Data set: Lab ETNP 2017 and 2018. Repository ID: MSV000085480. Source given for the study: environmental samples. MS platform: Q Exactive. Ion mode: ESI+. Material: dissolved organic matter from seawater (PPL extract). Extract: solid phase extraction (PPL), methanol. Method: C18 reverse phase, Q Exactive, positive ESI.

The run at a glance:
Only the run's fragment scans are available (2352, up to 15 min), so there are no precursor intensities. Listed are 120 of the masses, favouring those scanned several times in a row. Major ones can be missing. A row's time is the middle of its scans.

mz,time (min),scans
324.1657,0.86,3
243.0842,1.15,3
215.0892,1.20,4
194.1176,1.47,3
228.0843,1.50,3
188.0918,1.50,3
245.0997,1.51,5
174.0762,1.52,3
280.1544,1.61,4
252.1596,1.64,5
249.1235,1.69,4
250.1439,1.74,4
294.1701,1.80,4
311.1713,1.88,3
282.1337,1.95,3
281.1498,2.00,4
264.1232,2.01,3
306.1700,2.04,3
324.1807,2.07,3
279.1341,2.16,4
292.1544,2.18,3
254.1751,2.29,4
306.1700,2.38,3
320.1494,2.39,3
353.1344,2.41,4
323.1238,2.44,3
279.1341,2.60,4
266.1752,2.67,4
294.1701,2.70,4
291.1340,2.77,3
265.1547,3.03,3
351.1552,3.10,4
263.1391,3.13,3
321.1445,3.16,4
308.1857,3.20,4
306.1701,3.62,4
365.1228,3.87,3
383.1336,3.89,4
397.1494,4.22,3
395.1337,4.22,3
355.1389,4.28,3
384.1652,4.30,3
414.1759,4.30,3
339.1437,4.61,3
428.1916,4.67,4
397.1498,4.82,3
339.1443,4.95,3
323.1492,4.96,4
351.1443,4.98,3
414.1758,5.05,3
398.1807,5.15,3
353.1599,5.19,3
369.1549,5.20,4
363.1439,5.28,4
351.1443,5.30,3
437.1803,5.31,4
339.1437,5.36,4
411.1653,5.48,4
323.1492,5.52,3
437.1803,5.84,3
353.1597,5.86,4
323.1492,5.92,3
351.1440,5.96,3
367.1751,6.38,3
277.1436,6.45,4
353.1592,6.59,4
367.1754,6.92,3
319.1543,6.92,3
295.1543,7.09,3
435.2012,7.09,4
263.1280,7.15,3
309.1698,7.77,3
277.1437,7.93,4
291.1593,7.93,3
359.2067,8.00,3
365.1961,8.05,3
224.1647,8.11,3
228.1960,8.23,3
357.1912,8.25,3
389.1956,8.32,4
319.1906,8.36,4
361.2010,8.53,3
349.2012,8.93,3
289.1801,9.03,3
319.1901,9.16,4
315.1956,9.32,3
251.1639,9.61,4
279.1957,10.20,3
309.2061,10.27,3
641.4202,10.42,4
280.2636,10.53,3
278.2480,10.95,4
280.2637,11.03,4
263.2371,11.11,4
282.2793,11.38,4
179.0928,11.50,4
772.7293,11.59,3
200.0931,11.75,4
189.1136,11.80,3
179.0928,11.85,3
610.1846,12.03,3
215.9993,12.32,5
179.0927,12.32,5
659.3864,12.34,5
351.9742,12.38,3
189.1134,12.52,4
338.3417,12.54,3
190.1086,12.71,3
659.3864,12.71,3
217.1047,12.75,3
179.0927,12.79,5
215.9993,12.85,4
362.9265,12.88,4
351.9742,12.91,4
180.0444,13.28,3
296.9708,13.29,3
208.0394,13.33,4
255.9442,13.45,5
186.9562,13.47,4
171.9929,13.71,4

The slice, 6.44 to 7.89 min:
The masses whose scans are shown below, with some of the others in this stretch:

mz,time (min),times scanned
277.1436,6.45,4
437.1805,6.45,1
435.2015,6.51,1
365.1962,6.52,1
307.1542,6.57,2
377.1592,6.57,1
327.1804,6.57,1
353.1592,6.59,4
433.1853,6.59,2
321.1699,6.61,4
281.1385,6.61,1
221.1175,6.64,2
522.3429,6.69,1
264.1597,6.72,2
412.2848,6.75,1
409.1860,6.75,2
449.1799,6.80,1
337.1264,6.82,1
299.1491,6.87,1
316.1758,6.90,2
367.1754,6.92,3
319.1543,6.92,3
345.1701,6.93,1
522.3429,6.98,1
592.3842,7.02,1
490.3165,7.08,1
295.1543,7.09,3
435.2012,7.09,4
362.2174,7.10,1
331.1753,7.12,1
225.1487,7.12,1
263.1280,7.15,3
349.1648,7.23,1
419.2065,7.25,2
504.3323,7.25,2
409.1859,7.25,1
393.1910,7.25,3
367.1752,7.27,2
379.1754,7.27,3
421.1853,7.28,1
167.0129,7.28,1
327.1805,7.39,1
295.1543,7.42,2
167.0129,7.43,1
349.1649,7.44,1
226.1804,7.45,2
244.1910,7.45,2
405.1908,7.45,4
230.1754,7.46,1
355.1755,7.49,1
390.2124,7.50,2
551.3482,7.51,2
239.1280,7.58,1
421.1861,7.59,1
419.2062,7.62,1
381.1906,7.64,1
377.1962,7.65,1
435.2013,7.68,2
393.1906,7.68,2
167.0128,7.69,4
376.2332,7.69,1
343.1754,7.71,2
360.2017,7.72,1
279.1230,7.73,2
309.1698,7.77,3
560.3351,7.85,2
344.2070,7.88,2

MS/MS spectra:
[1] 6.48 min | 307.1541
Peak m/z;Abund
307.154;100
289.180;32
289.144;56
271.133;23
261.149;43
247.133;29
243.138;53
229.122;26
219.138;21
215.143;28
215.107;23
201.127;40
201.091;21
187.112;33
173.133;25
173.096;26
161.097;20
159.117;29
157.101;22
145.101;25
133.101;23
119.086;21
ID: Ion formula C17H23O5+; adduct and structure open.
Peak assignments:
- m/z 119.086 C9H11+
- m/z 133.101 C10H13+
- m/z 145.101 C11H13+
- m/z 157.101 C12H13+
- m/z 159.117 C12H15+
- m/z 161.097 C11H13O+
- m/z 173.096 C12H13O+
- m/z 173.133 C13H17+
- m/z 187.112 C13H15O+
- m/z 201.091 C13H13O2+
- m/z 201.127 C14H17O+
- m/z 215.107 C14H15O2+ (C3H8O3 lost)
- m/z 215.143 C15H19O+ (C2H4O4 lost)
- m/z 219.138 C14H19O2+ (C3H4O3 lost)
- m/z 229.122 C15H17O2+ (C2H6O3 lost)
- m/z 243.138 C16H19O2+ (CH2O2 + H2O lost)
- m/z 247.133 C15H19O3+ (C2H4O2 lost)
- m/z 261.149 C16H21O3+ (CH2O2 lost)
- m/z 271.133 C17H19O3+ (2 H2O lost)
- m/z 289.144 C17H21O4+ (H2O lost)
- m/z 307.154 C17H23O5+ precursor

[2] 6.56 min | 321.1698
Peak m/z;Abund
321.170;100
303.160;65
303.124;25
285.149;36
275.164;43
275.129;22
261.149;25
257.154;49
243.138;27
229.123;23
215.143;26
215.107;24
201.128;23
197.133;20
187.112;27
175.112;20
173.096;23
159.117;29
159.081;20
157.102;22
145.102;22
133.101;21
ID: Ion C18H25O5+, likely [M+H]+ of C18H24O5; structure open.
Peak assignments:
- m/z 133.101 C10H13+
- m/z 145.102 C11H13+
- m/z 157.102 C12H13+
- m/z 159.081 C11H11O+
- m/z 159.117 C12H15+
- m/z 173.096 C12H13O+
- m/z 175.112 C12H15O+
- m/z 187.112 C13H15O+
- m/z 197.133 C15H17+
- m/z 201.128 C14H17O+
- m/z 215.107 C14H15O2+
- m/z 215.143 C15H19O+
- m/z 229.123 C15H17O2+ (C3H8O3 lost)
- m/z 243.138 C16H19O2+ (C2H6O3 lost)
- m/z 257.154 C17H21O2+ (CH2O2 + H2O lost)
- m/z 261.149 C16H21O3+ (C2H4O2 lost)
- m/z 275.129 C16H19O4+ (C2H6O lost)
- m/z 275.164 C17H23O3+ (CH2O2 lost)
- m/z 285.149 C18H21O3+ (2 H2O lost)
- m/z 303.160 C18H23O4+ (H2O lost)
- m/z 321.170 C18H25O5+ precursor

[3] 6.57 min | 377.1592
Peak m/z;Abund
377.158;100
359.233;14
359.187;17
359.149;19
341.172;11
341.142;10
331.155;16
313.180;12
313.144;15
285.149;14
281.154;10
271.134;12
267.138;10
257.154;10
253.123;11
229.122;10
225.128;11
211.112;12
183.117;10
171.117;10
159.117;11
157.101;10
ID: Ion formula C20H25O7+; adduct and structure open.
Peak assignments:
- m/z 157.101 C12H13+
- m/z 159.117 C12H15+
- m/z 171.117 C13H15+
- m/z 183.117 C14H15+
- m/z 211.112 C15H15O+
- m/z 225.128 C16H17O+
- m/z 229.122 C15H17O2+
- m/z 253.123 C17H17O2+
- m/z 257.154 C17H21O2+
- m/z 267.138 C18H19O2+
- m/z 271.134 C17H19O3+
- m/z 281.154 C19H21O2+ (CH4O5 lost)
- m/z 285.149 C18H21O3+ (C2H4O4 lost)
- m/z 313.144 C19H21O4+ (CH2O2 + H2O lost)
- m/z 331.155 C19H23O5+ (CH2O2 lost)
- m/z 359.149 C20H23O6+ (H2O lost)
- m/z 377.158 C20H25O7+ precursor

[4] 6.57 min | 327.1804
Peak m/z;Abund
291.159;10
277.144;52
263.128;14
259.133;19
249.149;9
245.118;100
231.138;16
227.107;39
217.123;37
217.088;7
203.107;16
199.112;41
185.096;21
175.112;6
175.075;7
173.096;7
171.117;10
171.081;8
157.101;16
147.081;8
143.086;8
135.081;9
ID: Ion C17H27O6+, likely [M+H]+ of C17H26O6; structure open.
Peak assignments:
- m/z 135.081 C9H11O+
- m/z 143.086 C11H11+
- m/z 147.081 C10H11O+
- m/z 157.101 C12H13+
- m/z 171.081 C12H11O+
- m/z 171.117 C13H15+
- m/z 173.096 C12H13O+
- m/z 175.075 C11H11O2+
- m/z 175.112 C12H15O+
- m/z 199.112 C14H15O+
- m/z 217.123 C14H17O2+
- m/z 227.107 C15H15O2+
- m/z 231.138 C15H19O2+
- m/z 245.118 C15H17O3+
- m/z 249.149 C15H21O3+ (C2H6O3 lost)
- m/z 259.133 C16H19O3+
- m/z 263.128 C15H19O4+
- m/z 277.144 C16H21O4+
- m/z 291.159 C17H23O4+ (2 H2O lost)

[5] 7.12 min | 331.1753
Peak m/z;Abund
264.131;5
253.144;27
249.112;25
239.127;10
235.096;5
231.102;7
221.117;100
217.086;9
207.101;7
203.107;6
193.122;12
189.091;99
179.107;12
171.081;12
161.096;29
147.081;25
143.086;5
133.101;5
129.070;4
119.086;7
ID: Ion C16H27O7+, likely [M+H]+ of C16H26O7; structure open.
Peak assignments:
- m/z 119.086 C9H11+
- m/z 129.070 C10H9+
- m/z 133.101 C10H13+
- m/z 143.086 C11H11+
- m/z 147.081 C10H11O+
- m/z 161.096 C11H13O+
- m/z 171.081 C12H11O+
- m/z 179.107 C11H15O2+
- m/z 193.122 C12H17O2+
- m/z 203.107 C13H15O2+
- m/z 217.086 C13H13O3+
- m/z 221.117 C13H17O3+
- m/z 231.102 C14H15O3+
- m/z 235.096 C13H15O4+
- m/z 249.112 C14H17O4+
- m/z 253.144 C14H21O4+ (C2H6O3 lost)

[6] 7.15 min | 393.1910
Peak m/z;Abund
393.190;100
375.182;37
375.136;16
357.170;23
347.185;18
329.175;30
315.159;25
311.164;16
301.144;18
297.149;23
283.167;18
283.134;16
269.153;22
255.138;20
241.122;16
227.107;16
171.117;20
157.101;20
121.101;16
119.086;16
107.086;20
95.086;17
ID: Ion C21H29O7+, likely [M+H]+ of C21H28O7; structure open.
Peak assignments:
- m/z 95.086 C7H11+
- m/z 107.086 C8H11+
- m/z 119.086 C9H11+
- m/z 121.101 C9H13+
- m/z 157.101 C12H13+
- m/z 171.117 C13H15+
- m/z 227.107 C15H15O2+
- m/z 241.122 C16H17O2+
- m/z 255.138 C17H19O2+
- m/z 269.153 C18H21O2+
- m/z 283.134 C18H19O3+
- m/z 297.149 C19H21O3+
- m/z 301.144 C18H21O4+ (C3H8O3 lost)
- m/z 311.164 C20H23O3+
- m/z 315.159 C19H23O4+ (C2H6O3 lost)
- m/z 329.175 C20H25O4+ (CH2O2 + H2O lost)
- m/z 347.185 C20H27O5+ (CH2O2 lost)
- m/z 357.170 C21H25O5+ (2 H2O lost)
- m/z 393.190 C21H29O7+ precursor

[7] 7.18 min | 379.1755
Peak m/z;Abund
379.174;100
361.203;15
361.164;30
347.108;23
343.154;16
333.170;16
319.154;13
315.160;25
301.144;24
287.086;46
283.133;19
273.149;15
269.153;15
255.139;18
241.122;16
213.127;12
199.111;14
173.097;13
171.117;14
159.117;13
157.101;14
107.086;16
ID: Ion C20H27O7+, likely [M+H]+ of C20H26O7; structure open.
Peak assignments:
- m/z 107.086 C8H11+
- m/z 157.101 C12H13+
- m/z 159.117 C12H15+
- m/z 171.117 C13H15+
- m/z 173.097 C12H13O+
- m/z 199.111 C14H15O+
- m/z 241.122 C16H17O2+
- m/z 255.139 C17H19O2+
- m/z 269.153 C18H21O2+
- m/z 273.149 C17H21O3+
- m/z 283.133 C18H19O3+
- m/z 301.144 C18H21O4+ (C2H6O3 lost)
- m/z 315.160 C19H23O4+ (CH2O2 + H2O lost)
- m/z 319.154 C18H23O5+ (C2H4O2 lost)
- m/z 333.170 C19H25O5+ (CH2O2 lost)
- m/z 343.154 C20H23O5+ (2 H2O lost)
- m/z 361.164 C20H25O6+ (H2O lost)
- m/z 379.174 C20H27O7+ precursor

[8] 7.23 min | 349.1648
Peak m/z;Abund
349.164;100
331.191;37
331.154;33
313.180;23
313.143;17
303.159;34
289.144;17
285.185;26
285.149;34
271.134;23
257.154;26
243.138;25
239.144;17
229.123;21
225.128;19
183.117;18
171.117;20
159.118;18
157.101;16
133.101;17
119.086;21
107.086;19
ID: Ion C19H25O6+, likely [M+H]+ of C19H24O6; structure open.
Peak assignments:
- m/z 107.086 C8H11+
- m/z 119.086 C9H11+
- m/z 133.101 C10H13+
- m/z 157.101 C12H13+
- m/z 159.118 C12H15+
- m/z 171.117 C13H15+
- m/z 183.117 C14H15+
- m/z 225.128 C16H17O+
- m/z 229.123 C15H17O2+
- m/z 239.144 C17H19O+
- m/z 243.138 C16H19O2+
- m/z 257.154 C17H21O2+ (C2H4O4 lost)
- m/z 271.134 C17H19O3+ (C2H6O3 lost)
- m/z 285.149 C18H21O3+ (CH2O2 + H2O lost)
- m/z 289.144 C17H21O4+ (C2H4O2 lost)
- m/z 303.159 C18H23O4+ (CH2O2 lost)
- m/z 313.143 C19H21O4+ (2 H2O lost)
- m/z 331.154 C19H23O5+ (H2O lost)
- m/z 349.164 C19H25O6+ precursor

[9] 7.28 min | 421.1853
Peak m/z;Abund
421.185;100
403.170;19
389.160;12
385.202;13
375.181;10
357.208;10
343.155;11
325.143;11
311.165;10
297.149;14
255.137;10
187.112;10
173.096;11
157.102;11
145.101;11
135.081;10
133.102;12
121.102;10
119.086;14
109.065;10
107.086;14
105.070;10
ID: Best ion formula, uncertain: C22H29O8+.
Peak assignments:
- m/z 105.070 C8H9+
- m/z 107.086 C8H11+
- m/z 109.065 C7H9O+
- m/z 119.086 C9H11+
- m/z 121.102 C9H13+
- m/z 133.102 C10H13+
- m/z 135.081 C9H11O+
- m/z 145.101 C11H13+
- m/z 157.102 C12H13+
- m/z 173.096 C12H13O+
- m/z 187.112 C13H15O+
- m/z 255.137 C17H19O2+
- m/z 297.149 C19H21O3+
- m/z 311.165 C20H23O3+
- m/z 325.143 C20H21O4+
- m/z 343.155 C20H23O5+ (C2H6O3 lost)
- m/z 375.181 C21H27O6+ (CH2O2 lost)
- m/z 389.160 C21H25O7+ (CH4O lost)
- m/z 421.185 C22H29O8+ precursor

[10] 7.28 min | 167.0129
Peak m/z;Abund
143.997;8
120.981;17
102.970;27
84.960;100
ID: Likely inorganic or metal-containing ion.

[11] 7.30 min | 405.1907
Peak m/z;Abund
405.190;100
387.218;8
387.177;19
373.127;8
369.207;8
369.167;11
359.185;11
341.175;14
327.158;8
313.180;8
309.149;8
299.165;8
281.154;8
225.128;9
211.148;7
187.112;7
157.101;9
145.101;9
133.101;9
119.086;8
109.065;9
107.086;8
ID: Ion C22H29O7+, likely [M+H]+ of C22H28O7; structure open.
Peak assignments:
- m/z 107.086 C8H11+
- m/z 109.065 C7H9O+
- m/z 119.086 C9H11+
- m/z 133.101 C10H13+
- m/z 145.101 C11H13+
- m/z 157.101 C12H13+
- m/z 187.112 C13H15O+
- m/z 211.148 C16H19+
- m/z 225.128 C16H17O+
- m/z 281.154 C19H21O2+
- m/z 299.165 C19H23O3+
- m/z 309.149 C20H21O3+
- m/z 313.180 C20H25O3+ (C2H4O4 lost)
- m/z 341.175 C21H25O4+ (CH2O2 + H2O lost)
- m/z 359.185 C21H27O5+ (CH2O2 lost)
- m/z 405.190 C22H29O7+ precursor

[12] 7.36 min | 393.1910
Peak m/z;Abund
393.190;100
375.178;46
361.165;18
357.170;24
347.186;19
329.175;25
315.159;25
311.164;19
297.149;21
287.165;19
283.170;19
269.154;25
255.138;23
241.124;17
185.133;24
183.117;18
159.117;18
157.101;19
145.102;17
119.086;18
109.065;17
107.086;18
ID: Ion C21H29O7+, likely [M+H]+ of C21H28O7; structure open.
Peak assignments:
- m/z 107.086 C8H11+
- m/z 109.065 C7H9O+
- m/z 119.086 C9H11+
- m/z 145.102 C11H13+
- m/z 157.101 C12H13+
- m/z 159.117 C12H15+
- m/z 183.117 C14H15+
- m/z 185.133 C14H17+
- m/z 255.138 C17H19O2+
- m/z 269.154 C18H21O2+
- m/z 283.170 C19H23O2+
- m/z 287.165 C18H23O3+
- m/z 297.149 C19H21O3+
- m/z 311.164 C20H23O3+
- m/z 315.159 C19H23O4+ (C2H6O3 lost)
- m/z 329.175 C20H25O4+ (CH2O2 + H2O lost)
- m/z 347.186 C20H27O5+ (CH2O2 lost)
- m/z 357.170 C21H25O5+ (2 H2O lost)
- m/z 361.165 C20H25O6+ (CH4O lost)
- m/z 393.190 C21H29O7+ precursor

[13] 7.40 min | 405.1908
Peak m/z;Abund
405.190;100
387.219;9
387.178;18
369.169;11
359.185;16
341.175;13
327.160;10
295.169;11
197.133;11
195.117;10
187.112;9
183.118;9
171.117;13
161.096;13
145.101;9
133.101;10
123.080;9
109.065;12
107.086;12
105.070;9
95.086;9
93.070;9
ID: Ion C22H29O7+, likely [M+H]+ of C22H28O7; structure open.
Peak assignments:
- m/z 93.070 C7H9+
- m/z 95.086 C7H11+
- m/z 105.070 C8H9+
- m/z 107.086 C8H11+
- m/z 109.065 C7H9O+
- m/z 123.080 C8H11O+
- m/z 133.101 C10H13+
- m/z 145.101 C11H13+
- m/z 161.096 C11H13O+
- m/z 171.117 C13H15+
- m/z 183.118 C14H15+
- m/z 187.112 C13H15O+
- m/z 195.117 C15H15+
- m/z 197.133 C15H17+
- m/z 295.169 C20H23O2+
- m/z 327.160 C20H23O4+ (C2H6O3 lost)
- m/z 341.175 C21H25O4+ (CH2O2 + H2O lost)
- m/z 359.185 C21H27O5+ (CH2O2 lost)
- m/z 405.190 C22H29O7+ precursor

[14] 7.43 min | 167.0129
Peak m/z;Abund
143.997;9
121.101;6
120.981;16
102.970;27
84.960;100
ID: Likely inorganic or metal-containing ion.

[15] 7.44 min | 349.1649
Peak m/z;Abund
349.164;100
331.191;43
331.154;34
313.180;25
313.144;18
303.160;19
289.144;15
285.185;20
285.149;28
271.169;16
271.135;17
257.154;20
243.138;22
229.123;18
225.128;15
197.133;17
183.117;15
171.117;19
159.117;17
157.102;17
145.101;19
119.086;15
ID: Ion C19H25O6+, likely [M+H]+ of C19H24O6; structure open.
Peak assignments:
- m/z 119.086 C9H11+
- m/z 145.101 C11H13+
- m/z 157.102 C12H13+
- m/z 159.117 C12H15+
- m/z 171.117 C13H15+
- m/z 183.117 C14H15+
- m/z 197.133 C15H17+
- m/z 225.128 C16H17O+
- m/z 229.123 C15H17O2+
- m/z 243.138 C16H19O2+
- m/z 257.154 C17H21O2+ (C2H4O4 lost)
- m/z 271.169 C18H23O2+ (CH2O4 lost)
- m/z 285.149 C18H21O3+ (CH2O2 + H2O lost)
- m/z 289.144 C17H21O4+ (C2H4O2 lost)
- m/z 303.160 C18H23O4+ (CH2O2 lost)
- m/z 313.144 C19H21O4+ (2 H2O lost)
- m/z 331.154 C19H23O5+ (H2O lost)
- m/z 349.164 C19H25O6+ precursor

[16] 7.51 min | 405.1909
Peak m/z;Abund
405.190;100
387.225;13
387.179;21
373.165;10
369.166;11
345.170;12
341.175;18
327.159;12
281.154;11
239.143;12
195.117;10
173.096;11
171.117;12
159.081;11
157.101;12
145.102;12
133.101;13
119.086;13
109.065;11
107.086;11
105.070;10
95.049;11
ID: Ion C22H29O7+, likely [M+H]+ of C22H28O7; structure open.
Peak assignments:
- m/z 95.049 C6H7O+
- m/z 105.070 C8H9+
- m/z 107.086 C8H11+
- m/z 109.065 C7H9O+
- m/z 119.086 C9H11+
- m/z 133.101 C10H13+
- m/z 145.102 C11H13+
- m/z 157.101 C12H13+
- m/z 159.081 C11H11O+
- m/z 171.117 C13H15+
- m/z 173.096 C12H13O+
- m/z 195.117 C15H15+
- m/z 239.143 C17H19O+
- m/z 281.154 C19H21O2+
- m/z 327.159 C20H23O4+ (C2H6O3 lost)
- m/z 341.175 C21H25O4+ (CH2O2 + H2O lost)
- m/z 345.170 C20H25O5+ (C2H4O2 lost)
- m/z 373.165 C21H25O6+ (CH4O lost)
- m/z 405.190 C22H29O7+ precursor

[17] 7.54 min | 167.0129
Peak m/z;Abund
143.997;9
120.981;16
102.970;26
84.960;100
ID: Likely inorganic or metal-containing ion.

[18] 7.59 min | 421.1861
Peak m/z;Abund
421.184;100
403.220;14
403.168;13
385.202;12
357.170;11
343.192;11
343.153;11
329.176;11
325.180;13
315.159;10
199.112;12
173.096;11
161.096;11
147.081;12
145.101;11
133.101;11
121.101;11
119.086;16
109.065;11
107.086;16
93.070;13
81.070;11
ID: Ion C22H29O8+, likely [M+H]+ of C22H28O8; structure open. A better scan would help confirm this.
Peak assignments:
- m/z 81.070 C6H9+
- m/z 93.070 C7H9+
- m/z 107.086 C8H11+
- m/z 109.065 C7H9O+
- m/z 119.086 C9H11+
- m/z 121.101 C9H13+
- m/z 133.101 C10H13+
- m/z 145.101 C11H13+
- m/z 147.081 C10H11O+
- m/z 161.096 C11H13O+
- m/z 173.096 C12H13O+
- m/z 199.112 C14H15O+
- m/z 315.159 C19H23O4+
- m/z 325.180 C21H25O3+ (CH4O5 lost)
- m/z 329.176 C20H25O4+ (C2H4O4 lost)
- m/z 357.170 C21H25O5+ (CH2O2 + H2O lost)
- m/z 421.184 C22H29O8+ precursor

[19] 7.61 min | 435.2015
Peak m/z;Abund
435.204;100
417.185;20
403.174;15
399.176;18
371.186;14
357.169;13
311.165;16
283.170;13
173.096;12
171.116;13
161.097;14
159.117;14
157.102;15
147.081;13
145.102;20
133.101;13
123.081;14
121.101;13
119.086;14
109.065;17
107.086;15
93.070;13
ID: Best ion formula, uncertain: C23H31O8+.
Structure candidates for C23H30O8 [M+H]+, most likely first:
- CC12CC3OC(=O)C45C(O)CC(O)CC4(O)CCC(C35)C1(O)CCC2C1=CC(=O)OC1 13%
- none of these 87%
Peak assignments:
- m/z 93.070 C7H9+
- m/z 107.086 C8H11+
- m/z 109.065 C7H9O+
- m/z 119.086 C9H11+
- m/z 121.101 C9H13+
- m/z 123.081 C8H11O+
- m/z 133.101 C10H13+
- m/z 145.102 C11H13+
- m/z 147.081 C10H11O+
- m/z 157.102 C12H13+
- m/z 159.117 C12H15+
- m/z 161.097 C11H13O+
- m/z 171.116 C13H15+
- m/z 173.096 C12H13O+
- m/z 283.170 C19H23O2+
- m/z 311.165 C20H23O3+
- m/z 357.169 C21H25O5+ (C2H6O3 lost)
- m/z 371.186 C22H27O5+ (CH2O2 + H2O lost)
- m/z 435.204 C23H31O8+ precursor

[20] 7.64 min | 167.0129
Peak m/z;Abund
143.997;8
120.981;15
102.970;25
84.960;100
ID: Likely inorganic or metal-containing ion.

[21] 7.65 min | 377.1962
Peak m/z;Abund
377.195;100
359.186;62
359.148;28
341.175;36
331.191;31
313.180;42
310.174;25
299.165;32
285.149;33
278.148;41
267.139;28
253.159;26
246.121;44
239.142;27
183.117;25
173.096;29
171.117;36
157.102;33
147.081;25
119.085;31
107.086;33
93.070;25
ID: Ion C21H29O6+, likely [M+H]+ of C21H28O6; structure open.
Structure candidates for C21H28O6 [M+H]+, most likely first:
- picrasin B, COC1=C(C)C2CC(=O)OC3CC4C(C)CC(O)C(=O)C4(C)C(C1=O)C32C 23%
- COC1=CC(C)C2CC3OC(=O)CC4C(C)C(O)C(=O)C(C2(C)C1=O)C34C 8%
- none of these 69%
Peak assignments:
- m/z 93.070 C7H9+
- m/z 107.086 C8H11+
- m/z 119.085 C9H11+
- m/z 147.081 C10H11O+
- m/z 157.102 C12H13+
- m/z 171.117 C13H15+
- m/z 173.096 C12H13O+
- m/z 183.117 C14H15+
- m/z 239.142 C17H19O+
- m/z 253.159 C18H21O+
- m/z 285.149 C18H21O3+ (C3H8O3 lost)
- m/z 299.165 C19H23O3+ (C2H6O3 lost)
- m/z 313.180 C20H25O3+ (CH2O2 + H2O lost)
- m/z 331.191 C20H27O4+ (CH2O2 lost)
- m/z 341.175 C21H25O4+ (2 H2O lost)
- m/z 359.186 C21H27O5+ (H2O lost)
- m/z 377.195 C21H29O6+ precursor

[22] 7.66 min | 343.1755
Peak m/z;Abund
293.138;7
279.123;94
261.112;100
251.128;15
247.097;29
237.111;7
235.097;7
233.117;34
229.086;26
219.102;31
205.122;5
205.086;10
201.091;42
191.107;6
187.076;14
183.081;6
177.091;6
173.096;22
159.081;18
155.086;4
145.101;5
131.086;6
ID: Ion C17H27O7+, likely [M+H]+ of C17H26O7; structure open.
Peak assignments:
- m/z 131.086 C10H11+
- m/z 145.101 C11H13+
- m/z 155.086 C12H11+
- m/z 159.081 C11H11O+
- m/z 173.096 C12H13O+
- m/z 177.091 C11H13O2+
- m/z 183.081 C13H11O+
- m/z 187.076 C12H11O2+
- m/z 191.107 C12H15O2+
- m/z 205.122 C13H17O2+
- m/z 229.086 C14H13O3+
- m/z 233.117 C14H17O3+
- m/z 247.097 C14H15O4+
- m/z 251.128 C14H19O4+ (C3H8O3 lost)
- m/z 261.112 C15H17O4+
- m/z 279.123 C15H19O5+
- m/z 293.138 C16H21O5+

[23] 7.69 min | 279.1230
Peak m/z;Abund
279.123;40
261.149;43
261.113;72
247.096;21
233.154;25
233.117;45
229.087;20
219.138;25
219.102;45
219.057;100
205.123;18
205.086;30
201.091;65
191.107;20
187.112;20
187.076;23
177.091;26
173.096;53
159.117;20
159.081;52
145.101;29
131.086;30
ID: Ion formula C15H19O5+; adduct and structure open.
Peak assignments:
- m/z 131.086 C10H11+
- m/z 145.101 C11H13+
- m/z 159.081 C11H11O+
- m/z 159.117 C12H15+
- m/z 173.096 C12H13O+
- m/z 177.091 C11H13O2+
- m/z 187.076 C12H11O2+ (C3H8O3 lost)
- m/z 187.112 C13H15O+ (C2H4O4 lost)
- m/z 191.107 C12H15O2+ (C3H4O3 lost)
- m/z 201.091 C13H13O2+ (C2H6O3 lost)
- m/z 205.086 C12H13O3+ (C3H6O2 lost)
- m/z 205.123 C13H17O2+ (C2H2O3 lost)
- m/z 219.102 C13H15O3+ (C2H4O2 lost)
- m/z 229.087 C14H13O3+
- m/z 233.117 C14H17O3+ (CH2O2 lost)
- m/z 247.096 C14H15O4+ (CH4O lost)
- m/z 261.113 C15H17O4+ (H2O lost)
- m/z 279.123 C15H19O5+ precursor

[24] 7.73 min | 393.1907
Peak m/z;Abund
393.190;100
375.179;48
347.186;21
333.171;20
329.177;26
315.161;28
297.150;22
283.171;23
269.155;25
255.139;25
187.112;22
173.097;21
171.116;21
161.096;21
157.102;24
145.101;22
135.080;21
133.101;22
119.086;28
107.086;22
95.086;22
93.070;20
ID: Ion C21H29O7+, likely [M+H]+ of C21H28O7; structure open.
Peak assignments:
- m/z 93.070 C7H9+
- m/z 95.086 C7H11+
- m/z 107.086 C8H11+
- m/z 119.086 C9H11+
- m/z 133.101 C10H13+
- m/z 135.080 C9H11O+
- m/z 145.101 C11H13+
- m/z 157.102 C12H13+
- m/z 161.096 C11H13O+
- m/z 171.116 C13H15+
- m/z 173.097 C12H13O+
- m/z 187.112 C13H15O+
- m/z 255.139 C17H19O2+
- m/z 347.186 C20H27O5+ (CH2O2 lost)
- m/z 393.190 C21H29O7+ precursor

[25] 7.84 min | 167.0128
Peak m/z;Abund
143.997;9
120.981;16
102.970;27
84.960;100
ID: Likely inorganic or metal-containing ion.

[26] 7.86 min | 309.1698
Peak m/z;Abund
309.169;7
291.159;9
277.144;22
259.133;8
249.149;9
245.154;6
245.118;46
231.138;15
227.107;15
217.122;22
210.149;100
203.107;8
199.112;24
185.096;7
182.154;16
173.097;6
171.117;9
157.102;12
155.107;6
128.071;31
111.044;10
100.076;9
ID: Ion formula C17H25O5+; adduct and structure open. A better scan would help confirm this.
Peak assignments:
- m/z 111.044 C6H7O2+
- m/z 155.107 C9H15O2+
- m/z 157.102 C12H13+
- m/z 171.117 C13H15+
- m/z 173.097 C12H13O+
- m/z 199.112 C14H15O+
- m/z 203.107 C13H15O2+
- m/z 217.122 C14H17O2+ (C3H8O3 lost)
- m/z 227.107 C15H15O2+
- m/z 231.138 C15H19O2+ (C2H6O3 lost)
- m/z 245.118 C15H17O3+
- m/z 245.154 C16H21O2+ (CH2O2 + H2O lost)
- m/z 249.149 C15H21O3+ (C2H4O2 lost)
- m/z 259.133 C16H19O3+
- m/z 277.144 C16H21O4+ (CH4O lost)
- m/z 291.159 C17H23O4+ (H2O lost)
- m/z 309.169 C17H25O5+ precursor

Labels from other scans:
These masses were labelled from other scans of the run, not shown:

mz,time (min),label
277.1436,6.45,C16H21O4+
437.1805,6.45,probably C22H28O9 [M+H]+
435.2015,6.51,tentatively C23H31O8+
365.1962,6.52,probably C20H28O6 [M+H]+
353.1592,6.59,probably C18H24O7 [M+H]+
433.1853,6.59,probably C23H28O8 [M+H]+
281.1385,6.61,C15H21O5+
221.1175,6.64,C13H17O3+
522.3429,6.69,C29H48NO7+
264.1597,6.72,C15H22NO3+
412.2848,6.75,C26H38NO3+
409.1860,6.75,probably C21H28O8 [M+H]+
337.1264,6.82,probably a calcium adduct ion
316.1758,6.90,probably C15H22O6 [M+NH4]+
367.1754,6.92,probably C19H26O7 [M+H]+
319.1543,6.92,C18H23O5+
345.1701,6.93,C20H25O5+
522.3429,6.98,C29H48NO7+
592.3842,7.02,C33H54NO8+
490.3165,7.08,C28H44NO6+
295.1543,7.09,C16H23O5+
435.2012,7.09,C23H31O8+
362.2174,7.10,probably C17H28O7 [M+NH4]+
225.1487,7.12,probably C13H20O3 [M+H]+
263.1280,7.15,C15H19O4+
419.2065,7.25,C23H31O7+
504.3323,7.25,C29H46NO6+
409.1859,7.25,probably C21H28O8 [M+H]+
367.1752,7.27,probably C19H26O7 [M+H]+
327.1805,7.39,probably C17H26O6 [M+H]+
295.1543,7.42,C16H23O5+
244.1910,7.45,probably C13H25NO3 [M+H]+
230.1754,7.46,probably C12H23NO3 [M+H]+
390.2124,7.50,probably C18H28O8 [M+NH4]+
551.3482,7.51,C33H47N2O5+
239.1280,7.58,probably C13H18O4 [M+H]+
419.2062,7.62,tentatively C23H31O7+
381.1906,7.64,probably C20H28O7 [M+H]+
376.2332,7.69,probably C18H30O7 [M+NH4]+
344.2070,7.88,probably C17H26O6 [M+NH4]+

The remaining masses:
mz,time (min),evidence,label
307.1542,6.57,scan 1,C17H23O5+
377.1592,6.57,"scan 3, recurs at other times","C20H25O7+ (perhaps background, or a peak's tail)"
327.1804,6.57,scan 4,probably C17H26O6 [M+H]+
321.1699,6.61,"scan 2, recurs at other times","probably C18H24O5 [M+H]+ (perhaps background, or a peak's tail)"
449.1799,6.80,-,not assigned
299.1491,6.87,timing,probably [M+H]+ of the molecule that gives 316.1758 (C15H22O6)
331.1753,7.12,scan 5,probably C16H26O7 [M+H]+
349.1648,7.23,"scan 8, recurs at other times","probably C19H24O6 [M+H]+ (perhaps background, or a peak's tail)"
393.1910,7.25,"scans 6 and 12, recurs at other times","probably C21H28O7 [M+H]+ (perhaps background, or a peak's tail)"
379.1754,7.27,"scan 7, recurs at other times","probably C20H26O7 [M+H]+ (perhaps background, or a peak's tail)"
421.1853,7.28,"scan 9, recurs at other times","tentatively C22H29O8+ (perhaps background, or a peak's tail)"
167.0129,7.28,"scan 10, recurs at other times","probably an inorganic or metal-containing ion (perhaps background, or a peak's tail)"
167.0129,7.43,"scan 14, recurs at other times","probably an inorganic or metal-containing ion (perhaps background, or a peak's tail)"
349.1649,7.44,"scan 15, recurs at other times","probably C19H24O6 [M+H]+ (perhaps background, or a peak's tail)"
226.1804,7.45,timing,probably [M+H-H2O]+ of the molecule that gives 244.1910 (C13H25NO3)
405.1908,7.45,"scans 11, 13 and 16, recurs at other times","probably C22H28O7 [M+H]+ (perhaps background, or a peak's tail)"
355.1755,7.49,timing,probably [M+H-H2O]+ of the molecule that gives 390.2124 (C18H28O8)
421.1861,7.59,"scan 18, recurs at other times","probably C22H28O8 [M+H]+ (perhaps background, or a peak's tail)"
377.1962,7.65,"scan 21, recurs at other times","probably C21H28O6 [M+H]+ (perhaps background, or a peak's tail)"
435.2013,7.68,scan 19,tentatively C23H31O8+
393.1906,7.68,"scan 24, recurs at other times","probably C21H28O7 [M+H]+ (perhaps background, or a peak's tail)"
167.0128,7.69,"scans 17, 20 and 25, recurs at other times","probably an inorganic or metal-containing ion (perhaps background, or a peak's tail)"
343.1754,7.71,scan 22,probably C17H26O7 [M+H]+
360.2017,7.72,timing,probably [M+NH4]+ of the molecule that gives 343.1754 (C17H26O7)
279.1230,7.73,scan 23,C15H19O5+
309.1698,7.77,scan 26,probably C17H25O5+
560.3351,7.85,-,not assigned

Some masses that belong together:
- At 6.90 min, 2 masses probably come from one molecule, C15H22O6: 316.1758 [M+NH4]+ and 299.1491 [M+H]+.
- At 7.45 min, 2 masses probably come from one molecule, C13H25NO3: 244.1910 [M+H]+ and 226.1804 [M+H-H2O]+.
- At 7.50 min, 2 masses probably come from one molecule, C18H28O8: 390.2124 [M+NH4]+ and 355.1755 [M+H-H2O]+.
- At 7.71 min, 2 masses probably come from one molecule, C17H26O7: 343.1754 [M+H]+ and 360.2017 [M+NH4]+.